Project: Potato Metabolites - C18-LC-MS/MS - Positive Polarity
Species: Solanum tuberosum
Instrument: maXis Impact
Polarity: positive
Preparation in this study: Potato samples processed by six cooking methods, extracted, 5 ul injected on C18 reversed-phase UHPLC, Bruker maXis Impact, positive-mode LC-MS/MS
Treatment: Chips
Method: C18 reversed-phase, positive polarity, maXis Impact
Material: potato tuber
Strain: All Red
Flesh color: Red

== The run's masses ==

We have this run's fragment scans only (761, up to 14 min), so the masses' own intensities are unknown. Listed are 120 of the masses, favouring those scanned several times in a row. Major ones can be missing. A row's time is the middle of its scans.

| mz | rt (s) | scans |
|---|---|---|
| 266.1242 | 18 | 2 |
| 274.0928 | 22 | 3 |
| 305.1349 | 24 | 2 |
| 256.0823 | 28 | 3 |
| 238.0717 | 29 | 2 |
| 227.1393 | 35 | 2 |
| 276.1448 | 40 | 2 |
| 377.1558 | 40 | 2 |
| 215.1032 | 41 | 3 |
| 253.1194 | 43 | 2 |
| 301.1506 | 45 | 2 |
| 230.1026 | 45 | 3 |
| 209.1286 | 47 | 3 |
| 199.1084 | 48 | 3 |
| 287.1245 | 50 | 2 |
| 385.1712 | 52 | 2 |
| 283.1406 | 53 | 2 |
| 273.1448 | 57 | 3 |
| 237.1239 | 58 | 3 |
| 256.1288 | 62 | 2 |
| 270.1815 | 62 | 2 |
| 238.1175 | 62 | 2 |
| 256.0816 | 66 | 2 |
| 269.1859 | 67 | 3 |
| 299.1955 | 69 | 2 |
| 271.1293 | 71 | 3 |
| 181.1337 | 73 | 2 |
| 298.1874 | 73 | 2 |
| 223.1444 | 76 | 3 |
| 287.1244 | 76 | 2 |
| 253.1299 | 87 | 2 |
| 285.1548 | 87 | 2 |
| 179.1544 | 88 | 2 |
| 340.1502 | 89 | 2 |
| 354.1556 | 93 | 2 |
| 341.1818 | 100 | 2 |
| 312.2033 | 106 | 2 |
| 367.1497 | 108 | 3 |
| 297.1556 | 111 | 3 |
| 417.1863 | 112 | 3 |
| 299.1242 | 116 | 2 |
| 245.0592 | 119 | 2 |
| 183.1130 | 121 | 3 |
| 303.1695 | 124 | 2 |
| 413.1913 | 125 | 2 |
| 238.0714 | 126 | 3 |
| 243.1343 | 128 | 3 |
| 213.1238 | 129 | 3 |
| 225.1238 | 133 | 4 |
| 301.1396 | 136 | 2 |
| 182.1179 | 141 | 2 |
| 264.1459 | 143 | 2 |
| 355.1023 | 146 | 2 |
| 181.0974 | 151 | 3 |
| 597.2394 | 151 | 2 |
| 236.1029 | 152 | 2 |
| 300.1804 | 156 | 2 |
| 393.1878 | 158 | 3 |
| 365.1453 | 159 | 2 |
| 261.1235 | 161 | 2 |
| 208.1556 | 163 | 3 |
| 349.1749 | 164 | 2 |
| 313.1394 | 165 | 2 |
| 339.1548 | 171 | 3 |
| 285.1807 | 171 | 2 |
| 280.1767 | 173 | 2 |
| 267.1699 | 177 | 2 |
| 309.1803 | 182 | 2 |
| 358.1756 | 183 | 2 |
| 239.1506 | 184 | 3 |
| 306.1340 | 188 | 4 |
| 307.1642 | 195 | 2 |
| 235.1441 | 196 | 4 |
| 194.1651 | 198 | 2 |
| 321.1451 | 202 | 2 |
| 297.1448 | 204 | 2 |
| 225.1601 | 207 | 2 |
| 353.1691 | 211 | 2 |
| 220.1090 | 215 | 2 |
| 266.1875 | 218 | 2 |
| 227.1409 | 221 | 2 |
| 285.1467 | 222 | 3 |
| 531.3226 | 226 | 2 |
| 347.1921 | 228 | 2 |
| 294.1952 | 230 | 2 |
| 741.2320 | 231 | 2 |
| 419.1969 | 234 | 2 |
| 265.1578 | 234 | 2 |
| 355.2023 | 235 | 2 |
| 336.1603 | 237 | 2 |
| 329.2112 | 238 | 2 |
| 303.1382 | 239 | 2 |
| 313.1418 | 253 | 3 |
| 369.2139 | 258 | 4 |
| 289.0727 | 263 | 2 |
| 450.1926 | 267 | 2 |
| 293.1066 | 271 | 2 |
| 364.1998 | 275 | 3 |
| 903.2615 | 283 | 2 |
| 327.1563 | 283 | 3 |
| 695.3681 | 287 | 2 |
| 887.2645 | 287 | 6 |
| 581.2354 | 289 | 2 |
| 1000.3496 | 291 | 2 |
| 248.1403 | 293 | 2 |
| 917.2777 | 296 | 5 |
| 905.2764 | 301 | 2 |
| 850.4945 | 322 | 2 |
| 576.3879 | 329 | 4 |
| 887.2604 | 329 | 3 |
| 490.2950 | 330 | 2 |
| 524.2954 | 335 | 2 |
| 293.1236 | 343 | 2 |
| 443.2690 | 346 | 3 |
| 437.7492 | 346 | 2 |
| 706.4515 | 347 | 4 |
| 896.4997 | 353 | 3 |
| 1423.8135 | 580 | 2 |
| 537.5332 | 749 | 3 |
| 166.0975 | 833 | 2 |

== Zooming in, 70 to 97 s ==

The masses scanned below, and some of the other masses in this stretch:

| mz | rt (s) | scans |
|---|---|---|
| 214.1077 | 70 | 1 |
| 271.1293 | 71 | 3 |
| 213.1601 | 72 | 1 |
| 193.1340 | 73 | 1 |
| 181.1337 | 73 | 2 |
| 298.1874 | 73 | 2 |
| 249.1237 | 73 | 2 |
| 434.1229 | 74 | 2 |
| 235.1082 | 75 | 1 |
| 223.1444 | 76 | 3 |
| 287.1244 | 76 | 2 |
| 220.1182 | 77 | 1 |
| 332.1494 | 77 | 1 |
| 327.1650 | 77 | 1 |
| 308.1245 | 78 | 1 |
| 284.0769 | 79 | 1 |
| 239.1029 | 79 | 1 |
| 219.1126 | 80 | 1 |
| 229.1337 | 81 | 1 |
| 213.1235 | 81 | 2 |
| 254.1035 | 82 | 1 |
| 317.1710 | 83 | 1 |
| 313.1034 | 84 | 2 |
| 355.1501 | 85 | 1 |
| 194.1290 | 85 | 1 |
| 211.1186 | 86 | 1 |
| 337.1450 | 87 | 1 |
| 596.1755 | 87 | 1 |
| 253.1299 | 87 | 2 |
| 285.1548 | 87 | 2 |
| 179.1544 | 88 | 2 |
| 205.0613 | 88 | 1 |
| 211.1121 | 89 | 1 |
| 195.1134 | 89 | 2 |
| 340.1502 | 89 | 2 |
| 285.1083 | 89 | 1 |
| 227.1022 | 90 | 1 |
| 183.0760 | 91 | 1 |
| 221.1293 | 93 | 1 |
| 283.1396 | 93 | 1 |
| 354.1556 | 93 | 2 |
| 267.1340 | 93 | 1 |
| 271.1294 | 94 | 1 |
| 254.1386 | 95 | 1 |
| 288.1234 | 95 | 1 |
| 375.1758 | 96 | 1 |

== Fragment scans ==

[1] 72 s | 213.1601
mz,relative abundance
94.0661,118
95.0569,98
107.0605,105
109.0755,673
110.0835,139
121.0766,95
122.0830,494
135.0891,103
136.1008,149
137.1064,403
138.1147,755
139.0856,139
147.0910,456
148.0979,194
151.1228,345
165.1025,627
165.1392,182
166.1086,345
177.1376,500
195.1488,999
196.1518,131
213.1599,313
Composition C11H21N2O2+; not identified further. Confidence 0.99. Class: Azoles.
Peak formulas, by exact mass: 213.1599 C11H21N2O2+ (precursor); 195.1488 C11H19N2O+ (loss of H2O); 177.1376 C11H17N2+ (loss of 2 H2O); 166.1086 C9H14N2O+•; 165.1392 C10H17N2+ (loss of CH4O2); 165.1025 C9H13N2O+; 151.1228 C9H15N2+ (loss of C2H6O2); 147.0910 C9H11N2+; 139.0856 C7H11N2O+ (loss of C4H10O); 137.1064 C8H13N2+ (loss of C3H8O2); 122.0830 C7H10N2+•; 109.0755 C6H9N2+ (loss of C5H12O2); 107.0605 C6H7N2+; 94.0661 C6H8N+ (loss of C5H13NO2)

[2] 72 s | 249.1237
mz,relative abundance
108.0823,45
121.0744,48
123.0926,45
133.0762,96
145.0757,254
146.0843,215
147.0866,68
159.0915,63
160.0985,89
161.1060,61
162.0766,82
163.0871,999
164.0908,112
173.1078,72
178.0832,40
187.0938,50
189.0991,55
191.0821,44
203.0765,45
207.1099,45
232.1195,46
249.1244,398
Ion C13H17N2O3+, likely [M+H]+ of C13H16N2O3; structure open. Confidence 0.80.
Peak formulas, by exact mass: 249.1244 C13H17N2O3+ (precursor); 191.0821 C10H11N2O2+ (loss of C3H6O); 173.1078 C11H13N2+ (loss of C2H4O3); 163.0871 C9H11N2O+ (loss of C4H6O2); 161.1060 C10H13N2+ (loss of C3H4O3); 159.0915 C10H11N2+ (loss of C3H6O3); 146.0843 C9H10N2+•; 145.0757 C9H9N2+ (loss of C4H8O3); 133.0762 C8H9N2+ (loss of C5H8O3); 123.0926 C7H11N2+ (loss of C6H6O3)

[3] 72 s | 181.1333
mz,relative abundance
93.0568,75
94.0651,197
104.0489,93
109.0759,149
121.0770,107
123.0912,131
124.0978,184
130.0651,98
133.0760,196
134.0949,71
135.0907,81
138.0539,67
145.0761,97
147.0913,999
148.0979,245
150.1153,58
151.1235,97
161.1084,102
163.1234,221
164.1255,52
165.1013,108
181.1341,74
Ion C10H17N2O+, likely [M+H]+ of C10H16N2O; structure open. Confidence 0.98.
Peak formulas, by exact mass: 181.1341 C10H17N2O+ (precursor); 165.1013 C9H13N2O+ (loss of CH4); 163.1234 C10H15N2+ (loss of H2O); 151.1235 C9H15N2+ (loss of CH2O); 147.0913 C9H11N2+; 135.0907 C8H11N2+ (loss of C2H6O); 133.0760 C8H9N2+; 123.0912 C7H11N2+ (loss of C3H6O); 121.0770 C7H9N2+ (loss of C3H8O); 109.0759 C6H9N2+ (loss of C4H8O); 104.0489 C7H6N+; 94.0651 C6H8N+ (loss of C4H9NO)

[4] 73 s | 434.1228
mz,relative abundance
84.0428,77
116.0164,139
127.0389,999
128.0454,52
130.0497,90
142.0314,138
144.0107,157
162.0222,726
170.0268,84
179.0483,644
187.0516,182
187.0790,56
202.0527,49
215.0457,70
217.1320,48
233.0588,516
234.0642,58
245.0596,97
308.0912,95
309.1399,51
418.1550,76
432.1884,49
Ion C16H24N3O9S+, likely [M+H]+ of C16H23N3O9S; structure open. Confidence 0.94. Class: Carboxylic acids and derivatives.
Peak formulas, by exact mass: 308.0912 C10H18N3O6S+ (loss of C6H6O3); 217.1320 C13H17N2O+; 215.0457 C11H7N2O3+; 202.0527 C8H12NO3S+; 187.0790 C9H15O2S+; 170.0268 C7H8NO2S+; 162.0222 C5H8NO3S+; 144.0107 C5H6NO2S+; 142.0314 C6H8NOS+; 130.0497 C5H8NO3+; 128.0454 C4H6N3O2+; 127.0389 C6H7O3+; 116.0164 C4H6NOS+

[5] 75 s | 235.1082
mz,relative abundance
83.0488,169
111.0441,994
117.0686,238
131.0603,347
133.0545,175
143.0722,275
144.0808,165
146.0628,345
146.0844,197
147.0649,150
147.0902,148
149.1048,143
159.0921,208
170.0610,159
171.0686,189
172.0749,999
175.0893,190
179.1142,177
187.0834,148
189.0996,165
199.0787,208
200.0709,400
Composition C12H15N2O3+; not identified further. Confidence 0.94.
Peak formulas, by exact mass: 200.0709 C12H10NO2+ (loss of H2O + NH3); 172.0749 C11H10NO+ (loss of CH5NO2); 171.0686 C11H9NO+•; 170.0610 C11H8NO+; 159.0921 C10H11N2+ (loss of C2H4O3); 146.0844 C9H10N2+•; 144.0808 C10H10N+ (loss of C2H5NO3); 143.0722 C10H9N+•; 131.0603 C8H7N2+ (loss of C4H8O3); 117.0686 C9H9+ (loss of C3H6N2O3); 111.0441 C6H7O2+ (loss of C6H8N2O); 83.0488 C5H7O+ (loss of C7H8N2O2)

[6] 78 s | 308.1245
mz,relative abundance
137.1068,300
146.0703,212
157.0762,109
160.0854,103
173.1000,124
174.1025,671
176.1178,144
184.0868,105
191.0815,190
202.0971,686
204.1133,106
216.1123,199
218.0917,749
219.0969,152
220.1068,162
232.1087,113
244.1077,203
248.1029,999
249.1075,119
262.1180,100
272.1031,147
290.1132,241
Ion C14H18N3O5+, likely [M+H]+ of C14H17N3O5; structure open. Confidence 0.93.
Peak formulas, by exact mass: 290.1132 C14H16N3O4+ (loss of H2O); 272.1031 C14H14N3O3+ (loss of 2 H2O); 262.1180 C13H16N3O3+ (loss of CH2O2); 248.1029 C12H14N3O3+ (loss of C2H4O2); 244.1077 C13H14N3O2+ (loss of CH2O2 + H2O); 232.1087 C12H14N3O2+ (loss of C2H4O3); 220.1068 C11H14N3O2+ (loss of C3H4O3); 218.0917 C11H12N3O2+ (loss of C3H6O3); 216.1123 C12H14N3O+ (loss of C2H4O4); 204.1133 C11H14N3O+ (loss of C3H4O4); 202.0971 C11H12N3O+ (loss of C3H6O4); 191.0815 C10H11N2O2+ (loss of C4H7NO3); 184.0868 C11H10N3+ (loss of C3H8O5); 176.1178 C10H14N3+ (loss of C4H4O5); 174.1025 C10H12N3+ (loss of C4H6O5); 157.0762 C10H9N2+ (loss of C4H9NO5); 146.0703 C8H8N3+ (loss of C6H10O5); 137.1068 C8H13N2+ (loss of C6H5NO5)

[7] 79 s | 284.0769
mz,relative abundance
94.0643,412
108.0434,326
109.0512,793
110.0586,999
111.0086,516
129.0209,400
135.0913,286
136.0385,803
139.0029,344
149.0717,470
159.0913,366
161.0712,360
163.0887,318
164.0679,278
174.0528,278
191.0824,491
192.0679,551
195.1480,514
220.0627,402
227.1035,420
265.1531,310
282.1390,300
Ion formula probably C12H14NO7+. Much of the strong signal is not assigned to this ion.

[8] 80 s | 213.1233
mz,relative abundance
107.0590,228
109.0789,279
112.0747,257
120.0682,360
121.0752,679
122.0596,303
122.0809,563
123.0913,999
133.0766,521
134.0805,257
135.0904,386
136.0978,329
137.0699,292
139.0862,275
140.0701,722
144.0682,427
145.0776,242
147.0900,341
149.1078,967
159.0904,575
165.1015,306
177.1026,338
Ion C10H17N2O3+, likely [M+H]+ of C10H16N2O3; structure open. Confidence 0.81.
Peak formulas, by exact mass: 177.1026 C10H13N2O+ (loss of 2 H2O); 165.1015 C9H13N2O+ (loss of CH4O2); 159.0904 C10H11N2+ (loss of 3 H2O); 149.1078 C9H13N2+ (loss of CH2O2 + H2O); 144.0682 C9H8N2+•; 140.0701 C7H10NO2+ (loss of C3H7NO); 139.0862 C7H11N2O+ (loss of C3H6O2); 137.0699 C7H9N2O+ (loss of C3H8O2); 136.0978 C5H14NO3+ (loss of C5H3N); 135.0904 C8H11N2+ (loss of C2H6O3); 133.0766 C8H9N2+; 123.0913 C7H11N2+ (loss of C3H6O3); 122.0809 C4H12NO3+ (loss of C6H5N); 122.0596 C7H8NO+ (loss of C3H9NO2); 121.0752 C7H9N2+ (loss of C3H8O3); 120.0682 C7H8N2+•; 112.0747 C6H10NO+ (loss of C4H7NO2)
Possible structures for C10H16N2O3 [M+H]+ (probability): CCc1nc(C(O)CO)cnc1CCO (in silico), p=0.10; CC(O)c1nc(CCO)cnc1CCO (in silico), p=0.05; not listed, p=0.85

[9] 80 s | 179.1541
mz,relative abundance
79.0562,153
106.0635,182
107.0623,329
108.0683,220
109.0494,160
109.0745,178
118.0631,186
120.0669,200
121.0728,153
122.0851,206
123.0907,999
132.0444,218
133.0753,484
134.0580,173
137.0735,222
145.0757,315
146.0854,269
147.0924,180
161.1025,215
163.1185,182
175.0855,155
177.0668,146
Ion C11H19N2+, likely [M+H]+ of C11H18N2; structure open. Much of the strong signal is not assigned to this ion.

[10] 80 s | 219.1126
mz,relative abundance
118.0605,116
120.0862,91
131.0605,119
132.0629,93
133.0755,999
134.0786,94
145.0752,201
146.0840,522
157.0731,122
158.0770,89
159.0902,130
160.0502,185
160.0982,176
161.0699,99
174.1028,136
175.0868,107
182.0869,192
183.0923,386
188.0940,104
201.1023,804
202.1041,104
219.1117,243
Composition C12H15N2O2+; not identified further. Confidence 0.98.
Peak formulas, by exact mass: 219.1117 C12H15N2O2+ (precursor); 201.1023 C12H13N2O+ (loss of H2O); 188.0940 C11H12N2O+•; 183.0923 C12H11N2+ (loss of 2 H2O); 175.0868 C10H11N2O+ (loss of C2H4O); 161.0699 C9H9N2O+ (loss of C3H6O); 160.0982 C10H12N2+•; 146.0840 C9H10N2+•; 145.0752 C9H9N2+ (loss of C3H6O2); 133.0755 C8H9N2+ (loss of C4H6O2); 131.0605 C8H7N2+ (loss of C4H8O2)

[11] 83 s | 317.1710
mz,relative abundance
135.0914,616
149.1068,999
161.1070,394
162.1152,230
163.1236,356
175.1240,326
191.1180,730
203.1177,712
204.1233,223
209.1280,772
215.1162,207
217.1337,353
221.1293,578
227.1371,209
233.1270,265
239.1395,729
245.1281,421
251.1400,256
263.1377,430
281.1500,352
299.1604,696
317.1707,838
Ion C14H25N2O6+, likely [M+H]+ of C14H24N2O6; structure open. Confidence 0.97. Class: Diazines.
Peak formulas, by exact mass: 317.1707 C14H25N2O6+ (precursor); 299.1604 C14H23N2O5+ (loss of H2O); 281.1500 C14H21N2O4+ (loss of 2 H2O); 263.1377 C14H19N2O3+ (loss of 3 H2O); 251.1400 C13H19N2O3+; 245.1281 C14H17N2O2+; 239.1395 C12H19N2O3+ (loss of C2H6O3); 233.1270 C13H17N2O2+; 227.1371 C11H19N2O3+ (loss of C3H6O3); 221.1293 C12H17N2O2+; 217.1337 C13H17N2O+; 215.1162 C13H15N2O+; 209.1280 C11H17N2O2+ (loss of C3H8O4); 203.1177 C12H15N2O+; 191.1180 C11H15N2O+; 175.1240 C11H15N2+; 163.1236 C10H15N2+ (loss of C4H10O6); 162.1152 C10H14N2+•; 161.1070 C10H13N2+; 149.1068 C9H13N2+ (loss of C5H12O6); 135.0914 C8H11N2+ (loss of C6H14O6)
Possible structures for C14H24N2O6 [M+H]+ (probability): CC(c1cnc(C(C)C(O)C(O)CO)cn1)C(O)C(O)CO, p=0.18; not listed, p=0.82

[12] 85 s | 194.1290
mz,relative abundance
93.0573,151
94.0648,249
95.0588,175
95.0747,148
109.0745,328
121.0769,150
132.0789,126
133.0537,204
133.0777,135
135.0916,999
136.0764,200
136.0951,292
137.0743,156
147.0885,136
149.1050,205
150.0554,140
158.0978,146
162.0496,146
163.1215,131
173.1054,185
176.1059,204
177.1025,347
Ion C10H16N3O+, likely [M+H]+ of C10H15N3O; structure open. Much of the strong signal is not assigned to this ion.

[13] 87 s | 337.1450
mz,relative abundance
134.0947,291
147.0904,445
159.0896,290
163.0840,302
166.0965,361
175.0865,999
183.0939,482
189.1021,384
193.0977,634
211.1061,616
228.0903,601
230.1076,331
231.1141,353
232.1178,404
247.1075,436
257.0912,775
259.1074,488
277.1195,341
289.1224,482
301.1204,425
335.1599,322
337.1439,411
No formula scored well. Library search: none.

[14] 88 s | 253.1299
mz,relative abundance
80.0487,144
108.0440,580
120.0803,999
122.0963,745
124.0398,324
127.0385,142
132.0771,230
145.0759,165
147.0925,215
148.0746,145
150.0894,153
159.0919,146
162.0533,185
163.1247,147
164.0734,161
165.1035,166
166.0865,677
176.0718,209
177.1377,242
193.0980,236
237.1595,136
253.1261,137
Ion C11H17N4O3+, likely [M+H]+ of C11H16N4O3; structure open. Confidence 0.79.
Peak formulas, by exact mass: 193.0980 C10H13N2O2+ (loss of CH4N2O); 176.0718 C10H10NO2+ (loss of CH7N3O); 166.0865 C9H12NO2+ (loss of C2H5N3O); 162.0533 C7H6N4O+•; 159.0919 C10H11N2+ (loss of CH6N2O3); 150.0894 C7H10N4+•; 148.0746 C9H10NO+ (loss of C2H7N3O2); 147.0925 C9H11N2+ (loss of C2H6N2O3); 145.0759 C9H9N2+ (loss of C2H8N2O3); 132.0771 C4H10N3O2+ (loss of C7H7NO); 127.0385 C6H7O3+ (loss of C5H10N4); 124.0398 C6H6NO2+ (loss of C5H11N3O); 122.0963 C8H12N+ (loss of C3H5N3O3); 120.0803 C8H10N+ (loss of C3H7N3O3); 108.0440 C6H6NO+ (loss of C5H11N3O2); 80.0487 C5H6N+ (loss of C6H11N3O3)

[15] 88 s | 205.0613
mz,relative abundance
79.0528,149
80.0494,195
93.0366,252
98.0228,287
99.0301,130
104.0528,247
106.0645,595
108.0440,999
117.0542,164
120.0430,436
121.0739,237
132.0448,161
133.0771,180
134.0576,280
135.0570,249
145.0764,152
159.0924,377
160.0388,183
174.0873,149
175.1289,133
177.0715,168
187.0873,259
Ion formula probably C10H9N2O3+. Much of the strong signal is not assigned to this ion.

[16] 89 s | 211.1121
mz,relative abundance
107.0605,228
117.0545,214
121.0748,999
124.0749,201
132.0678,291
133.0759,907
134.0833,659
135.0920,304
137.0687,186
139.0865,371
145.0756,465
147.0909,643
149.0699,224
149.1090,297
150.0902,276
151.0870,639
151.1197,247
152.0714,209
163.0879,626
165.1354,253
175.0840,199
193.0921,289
No formula scored well. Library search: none.

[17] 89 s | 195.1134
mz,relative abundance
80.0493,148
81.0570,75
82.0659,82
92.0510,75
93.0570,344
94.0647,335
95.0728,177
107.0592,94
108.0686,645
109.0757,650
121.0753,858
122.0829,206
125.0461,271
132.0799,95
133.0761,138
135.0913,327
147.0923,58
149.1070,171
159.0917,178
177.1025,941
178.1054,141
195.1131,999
Ion C10H15N2O2+, likely [M+H]+ of C10H14N2O2; structure open. Confidence 0.99. Class: Carboxylic acids and derivatives.
Peak formulas, by exact mass: 195.1131 C10H15N2O2+ (precursor); 177.1025 C10H13N2O+ (loss of H2O); 159.0917 C10H11N2+ (loss of 2 H2O); 149.1070 C9H13N2+ (loss of CH2O2); 147.0923 C9H11N2+ (loss of CH4O2); 135.0913 C8H11N2+ (loss of C2H4O2); 133.0761 C8H9N2+ (loss of C2H6O2); 132.0799 C9H10N+ (loss of CH5NO2); 125.0461 C6H7NO2+•; 122.0829 C7H10N2+•; 121.0753 C7H9N2+ (loss of C3H6O2); 109.0757 C6H9N2+ (loss of C4H6O2); 108.0686 C6H8N2+•; 107.0592 C6H7N2+ (loss of C4H8O2); 94.0647 C6H8N+ (loss of C4H7NO2); 93.0570 C6H7N+•; 82.0659 C5H8N+ (loss of C5H7NO2); 80.0493 C5H6N+ (loss of C5H9NO2)

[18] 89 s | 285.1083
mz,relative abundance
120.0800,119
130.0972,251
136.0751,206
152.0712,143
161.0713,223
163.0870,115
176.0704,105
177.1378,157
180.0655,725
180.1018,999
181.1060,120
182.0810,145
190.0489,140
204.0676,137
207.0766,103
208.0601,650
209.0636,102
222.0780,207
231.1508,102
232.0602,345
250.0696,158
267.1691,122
Composition C12H17N2O6+; not identified further. Confidence 0.94.
Peak formulas, by exact mass: 250.0696 C12H12NO5+ (loss of H2O + NH3); 232.0602 C12H10NO4+ (loss of 2 H2O + NH3); 208.0601 C10H10NO4+ (loss of C2H7NO2); 207.0766 C10H11N2O3+ (loss of C2H6O3); 190.0489 C10H8NO3+; 182.0810 C9H12NO3+ (loss of C3H5NO3); 180.1018 C10H14NO2+ (loss of C2H3NO4); 180.0655 C9H10NO3+ (loss of C3H7NO3); 176.0704 C10H10NO2+ (loss of C2H7NO4); 163.0870 C9H11N2O+ (loss of C3H6O5); 161.0713 C9H9N2O+ (loss of C3H8O5); 152.0712 C8H10NO2+ (loss of C4H7NO4); 136.0751 C8H10NO+ (loss of C4H7NO5); 120.0800 C8H10N+ (loss of C4H7NO6)

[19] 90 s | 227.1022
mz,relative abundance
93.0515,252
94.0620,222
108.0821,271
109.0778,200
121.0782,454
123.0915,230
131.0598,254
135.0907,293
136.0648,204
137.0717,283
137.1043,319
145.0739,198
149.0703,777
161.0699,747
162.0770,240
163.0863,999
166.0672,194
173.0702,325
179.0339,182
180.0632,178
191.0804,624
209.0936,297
Ion C10H15N2O4+, likely [M+H]+ of C10H14N2O4; structure open. Confidence 0.83.
Peak formulas, by exact mass: 191.0804 C10H11N2O2+ (loss of 2 H2O); 173.0702 C10H9N2O+ (loss of 3 H2O); 163.0863 C9H11N2O+ (loss of CH2O2 + H2O); 162.0770 C6H12NO4+ (loss of C4H3N); 161.0699 C9H9N2O+; 149.0703 C8H9N2O+ (loss of C2H6O3); 137.0717 C7H9N2O+ (loss of C3H6O3); 135.0907 C8H11N2+ (loss of C2H4O4); 131.0598 C8H7N2+; 123.0915 C7H11N2+ (loss of C3H4O4)

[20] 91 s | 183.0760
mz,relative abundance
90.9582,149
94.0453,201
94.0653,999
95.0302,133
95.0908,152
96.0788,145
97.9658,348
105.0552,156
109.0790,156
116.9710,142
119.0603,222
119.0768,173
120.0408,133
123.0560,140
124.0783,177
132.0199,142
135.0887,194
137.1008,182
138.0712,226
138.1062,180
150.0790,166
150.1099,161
Ion C8H11N2O3+, likely [M+H]+ of C8H10N2O3; structure open. Much of the strong signal is not assigned to this ion.

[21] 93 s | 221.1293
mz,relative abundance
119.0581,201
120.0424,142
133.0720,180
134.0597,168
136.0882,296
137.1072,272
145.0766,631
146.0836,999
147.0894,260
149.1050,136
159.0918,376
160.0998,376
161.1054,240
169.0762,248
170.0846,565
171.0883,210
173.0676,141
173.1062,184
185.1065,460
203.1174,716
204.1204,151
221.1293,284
Ion formula probably C12H17N2O2+. Confidence 0.78.
Peak formulas, by exact mass: 221.1293 C12H17N2O2+ (precursor); 203.1174 C12H15N2O+ (loss of H2O); 185.1065 C12H13N2+ (loss of 2 H2O); 173.1062 C11H13N2+ (loss of CH4O2); 170.0846 C11H10N2+•; 169.0762 C11H9N2+; 160.0998 C10H12N2+•; 159.0918 C10H11N2+ (loss of C2H6O2); 146.0836 C9H10N2+•; 145.0766 C9H9N2+ (loss of C3H8O2); 137.1072 C8H13N2+ (loss of C4H4O2); 136.0882 C9H12O+•; 134.0597 C8H8NO+ (loss of C4H9NO)

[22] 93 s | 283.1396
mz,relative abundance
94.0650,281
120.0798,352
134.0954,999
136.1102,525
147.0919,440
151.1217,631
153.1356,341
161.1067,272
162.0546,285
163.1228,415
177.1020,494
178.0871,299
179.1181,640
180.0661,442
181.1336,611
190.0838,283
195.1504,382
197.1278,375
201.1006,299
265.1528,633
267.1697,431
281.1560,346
Low-mass fragments fit 163.1228 C10H15N2+, 94.0650 C6H8N+. No formula scored well. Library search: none.

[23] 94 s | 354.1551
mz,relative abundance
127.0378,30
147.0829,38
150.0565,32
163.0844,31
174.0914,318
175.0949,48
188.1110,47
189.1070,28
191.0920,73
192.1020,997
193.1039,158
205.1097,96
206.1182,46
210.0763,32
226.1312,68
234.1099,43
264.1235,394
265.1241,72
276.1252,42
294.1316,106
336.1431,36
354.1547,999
Composition C17H24NO7+; not identified further. Confidence 0.99.
Peak formulas, by exact mass: 294.1316 C15H20NO5+ (loss of C2H4O2); 264.1235 C14H18NO4+ (loss of C3H6O3); 206.1182 C12H16NO2+ (loss of C5H8O5); 192.1020 C11H14NO2+ (loss of C6H10O5); 191.0920 C8H15O5+ (loss of C9H9NO2); 174.0914 C11H12NO+ (loss of C6H12O6)

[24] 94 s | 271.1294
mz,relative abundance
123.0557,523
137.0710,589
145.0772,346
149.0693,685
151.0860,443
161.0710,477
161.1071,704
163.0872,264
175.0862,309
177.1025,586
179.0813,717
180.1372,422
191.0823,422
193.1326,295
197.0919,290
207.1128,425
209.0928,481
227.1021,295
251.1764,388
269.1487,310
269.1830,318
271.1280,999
Ion C12H19N2O5+, likely [M+H]+ of C12H18N2O5; structure open. Confidence 0.78.
Peak formulas, by exact mass: 271.1280 C12H19N2O5+ (precursor); 227.1021 C10H15N2O4+ (loss of C2H4O); 209.0928 C10H13N2O3+ (loss of C2H6O2); 207.1128 C11H15N2O2+ (loss of CH2O2 + H2O); 197.0919 C9H13N2O3+ (loss of C3H6O2); 193.1326 C11H17N2O+ (loss of CH2O4); 191.0823 C10H11N2O2+; 180.1372 C11H18NO+ (loss of CHNO4); 179.0813 C9H11N2O2+ (loss of C3H8O3); 177.1025 C10H13N2O+ (loss of C2H6O4); 175.0862 C10H11N2O+; 163.0872 C9H11N2O+ (loss of C3H8O4); 161.1071 C10H13N2+ (loss of C2H6O5); 161.0710 C9H9N2O+; 151.0860 C8H11N2O+ (loss of C4H8O4); 137.0710 C7H9N2O+ (loss of C5H10O4); 123.0557 C6H7N2O+ (loss of C6H12O4)
Possible structures for C12H18N2O5 [M+H]+ (probability): COC1C(c2nc(C)c(=O)[nH]c2C)OC(CO)C1O, p=0.18; 6-(phenylhydrazinylidene)hexane-1,2,3,4,5-pentol, OCC(O)C(O)C(O)C(O)C=NNc1ccccc1, p=0.06; not listed, p=0.76

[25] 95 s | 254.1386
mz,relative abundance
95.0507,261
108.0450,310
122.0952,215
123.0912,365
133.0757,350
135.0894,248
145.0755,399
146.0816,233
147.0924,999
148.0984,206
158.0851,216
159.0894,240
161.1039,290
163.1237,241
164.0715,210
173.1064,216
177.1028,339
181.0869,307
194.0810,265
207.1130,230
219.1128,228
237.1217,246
Ion formula probably C13H20NO4+. The call may need more than this one scan. Much of the strong signal is not assigned to this ion.

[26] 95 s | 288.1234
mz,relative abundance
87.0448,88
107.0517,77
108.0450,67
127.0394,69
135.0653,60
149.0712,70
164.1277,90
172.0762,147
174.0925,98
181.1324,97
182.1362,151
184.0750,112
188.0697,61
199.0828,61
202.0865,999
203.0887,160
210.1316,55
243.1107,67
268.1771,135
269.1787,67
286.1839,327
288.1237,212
Ion C16H18NO4+, likely [M+H]+ of C16H17NO4; structure open. Confidence 0.73.
Peak formulas, by exact mass: 288.1237 C16H18NO4+ (precursor); 202.0865 C12H12NO2+ (loss of C4H6O2); 188.0697 C11H10NO2+ (loss of C5H8O2); 184.0750 C12H10NO+ (loss of C4H8O3); 174.0925 C11H12NO+ (loss of C5H6O3); 172.0762 C11H10NO+ (loss of C5H8O3); 135.0653 C5H11O4+ (loss of C11H7N); 127.0394 C6H7O3+ (loss of C10H11NO); 108.0450 C6H6NO+ (loss of C10H12O3); 87.0448 C4H7O2+
Possible structures for C16H17NO4 [M+H]+ (probability): Cc1cc(C)cc(NC(=O)C2C3C=CC(O3)C2C(=O)O)c1, p=0.09; flexinine, OC1CC2N3CCC2(c2cc4c(cc2C3)OCO4)C2OC12, p=0.07; CCc1ccccc1NC(=O)C1C2C=CC(O2)C1C(=O)O, p=0.04; not listed, p=0.80

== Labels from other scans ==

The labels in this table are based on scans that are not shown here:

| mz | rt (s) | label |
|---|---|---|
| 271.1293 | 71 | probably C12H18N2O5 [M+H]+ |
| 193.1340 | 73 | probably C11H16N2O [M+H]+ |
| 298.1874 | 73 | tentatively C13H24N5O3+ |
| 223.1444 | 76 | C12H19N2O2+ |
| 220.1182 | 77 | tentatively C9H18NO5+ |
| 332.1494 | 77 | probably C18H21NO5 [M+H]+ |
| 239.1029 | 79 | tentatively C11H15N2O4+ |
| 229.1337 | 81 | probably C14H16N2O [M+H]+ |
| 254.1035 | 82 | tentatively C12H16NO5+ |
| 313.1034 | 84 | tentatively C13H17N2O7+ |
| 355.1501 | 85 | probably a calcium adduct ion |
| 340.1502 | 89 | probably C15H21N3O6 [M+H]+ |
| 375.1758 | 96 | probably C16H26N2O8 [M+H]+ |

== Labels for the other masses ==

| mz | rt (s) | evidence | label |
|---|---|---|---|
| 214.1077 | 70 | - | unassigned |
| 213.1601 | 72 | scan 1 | C11H21N2O2+ |
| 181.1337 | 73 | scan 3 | probably C10H16N2O [M+H]+ |
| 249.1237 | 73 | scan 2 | probably C13H16N2O3 [M+H]+ |
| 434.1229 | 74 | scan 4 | probably C16H23N3O9S [M+H]+ |
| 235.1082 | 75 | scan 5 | C12H15N2O3+ |
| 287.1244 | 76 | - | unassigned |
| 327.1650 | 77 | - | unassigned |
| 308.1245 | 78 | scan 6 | probably C14H17N3O5 [M+H]+ |
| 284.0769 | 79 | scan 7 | tentatively C12H14NO7+ (the spectrum may be mixed) |
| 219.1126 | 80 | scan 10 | C12H15N2O2+ |
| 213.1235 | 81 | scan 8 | probably C10H16N2O3 [M+H]+ |
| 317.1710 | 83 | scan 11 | probably C14H24N2O6 [M+H]+ |
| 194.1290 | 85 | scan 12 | probably C10H15N3O [M+H]+ (the spectrum may be mixed) |
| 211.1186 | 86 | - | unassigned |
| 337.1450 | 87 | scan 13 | unassigned |
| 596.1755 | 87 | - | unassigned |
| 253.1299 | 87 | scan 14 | probably C11H16N4O3 [M+H]+ |
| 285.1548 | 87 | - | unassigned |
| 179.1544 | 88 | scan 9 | probably C11H18N2 [M+H]+ (the spectrum may be mixed) |
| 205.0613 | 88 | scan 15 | tentatively C10H9N2O3+ (the spectrum may be mixed) |
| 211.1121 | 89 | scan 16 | unassigned |
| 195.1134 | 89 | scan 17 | probably C10H14N2O2 [M+H]+ |
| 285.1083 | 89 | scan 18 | C12H17N2O6+ |
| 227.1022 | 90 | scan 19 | probably C10H14N2O4 [M+H]+ |
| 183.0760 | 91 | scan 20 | probably C8H10N2O3 [M+H]+ (the spectrum may be mixed) |
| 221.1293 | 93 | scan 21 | tentatively C12H17N2O2+ |
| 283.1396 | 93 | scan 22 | unassigned |
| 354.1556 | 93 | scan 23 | C17H24NO7+ |
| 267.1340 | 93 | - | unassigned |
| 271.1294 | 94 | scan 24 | probably C12H18N2O5 [M+H]+ |
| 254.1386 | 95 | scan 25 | tentatively C13H20NO4+ (the spectrum may be mixed) |
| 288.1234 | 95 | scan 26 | probably C16H17NO4 [M+H]+ |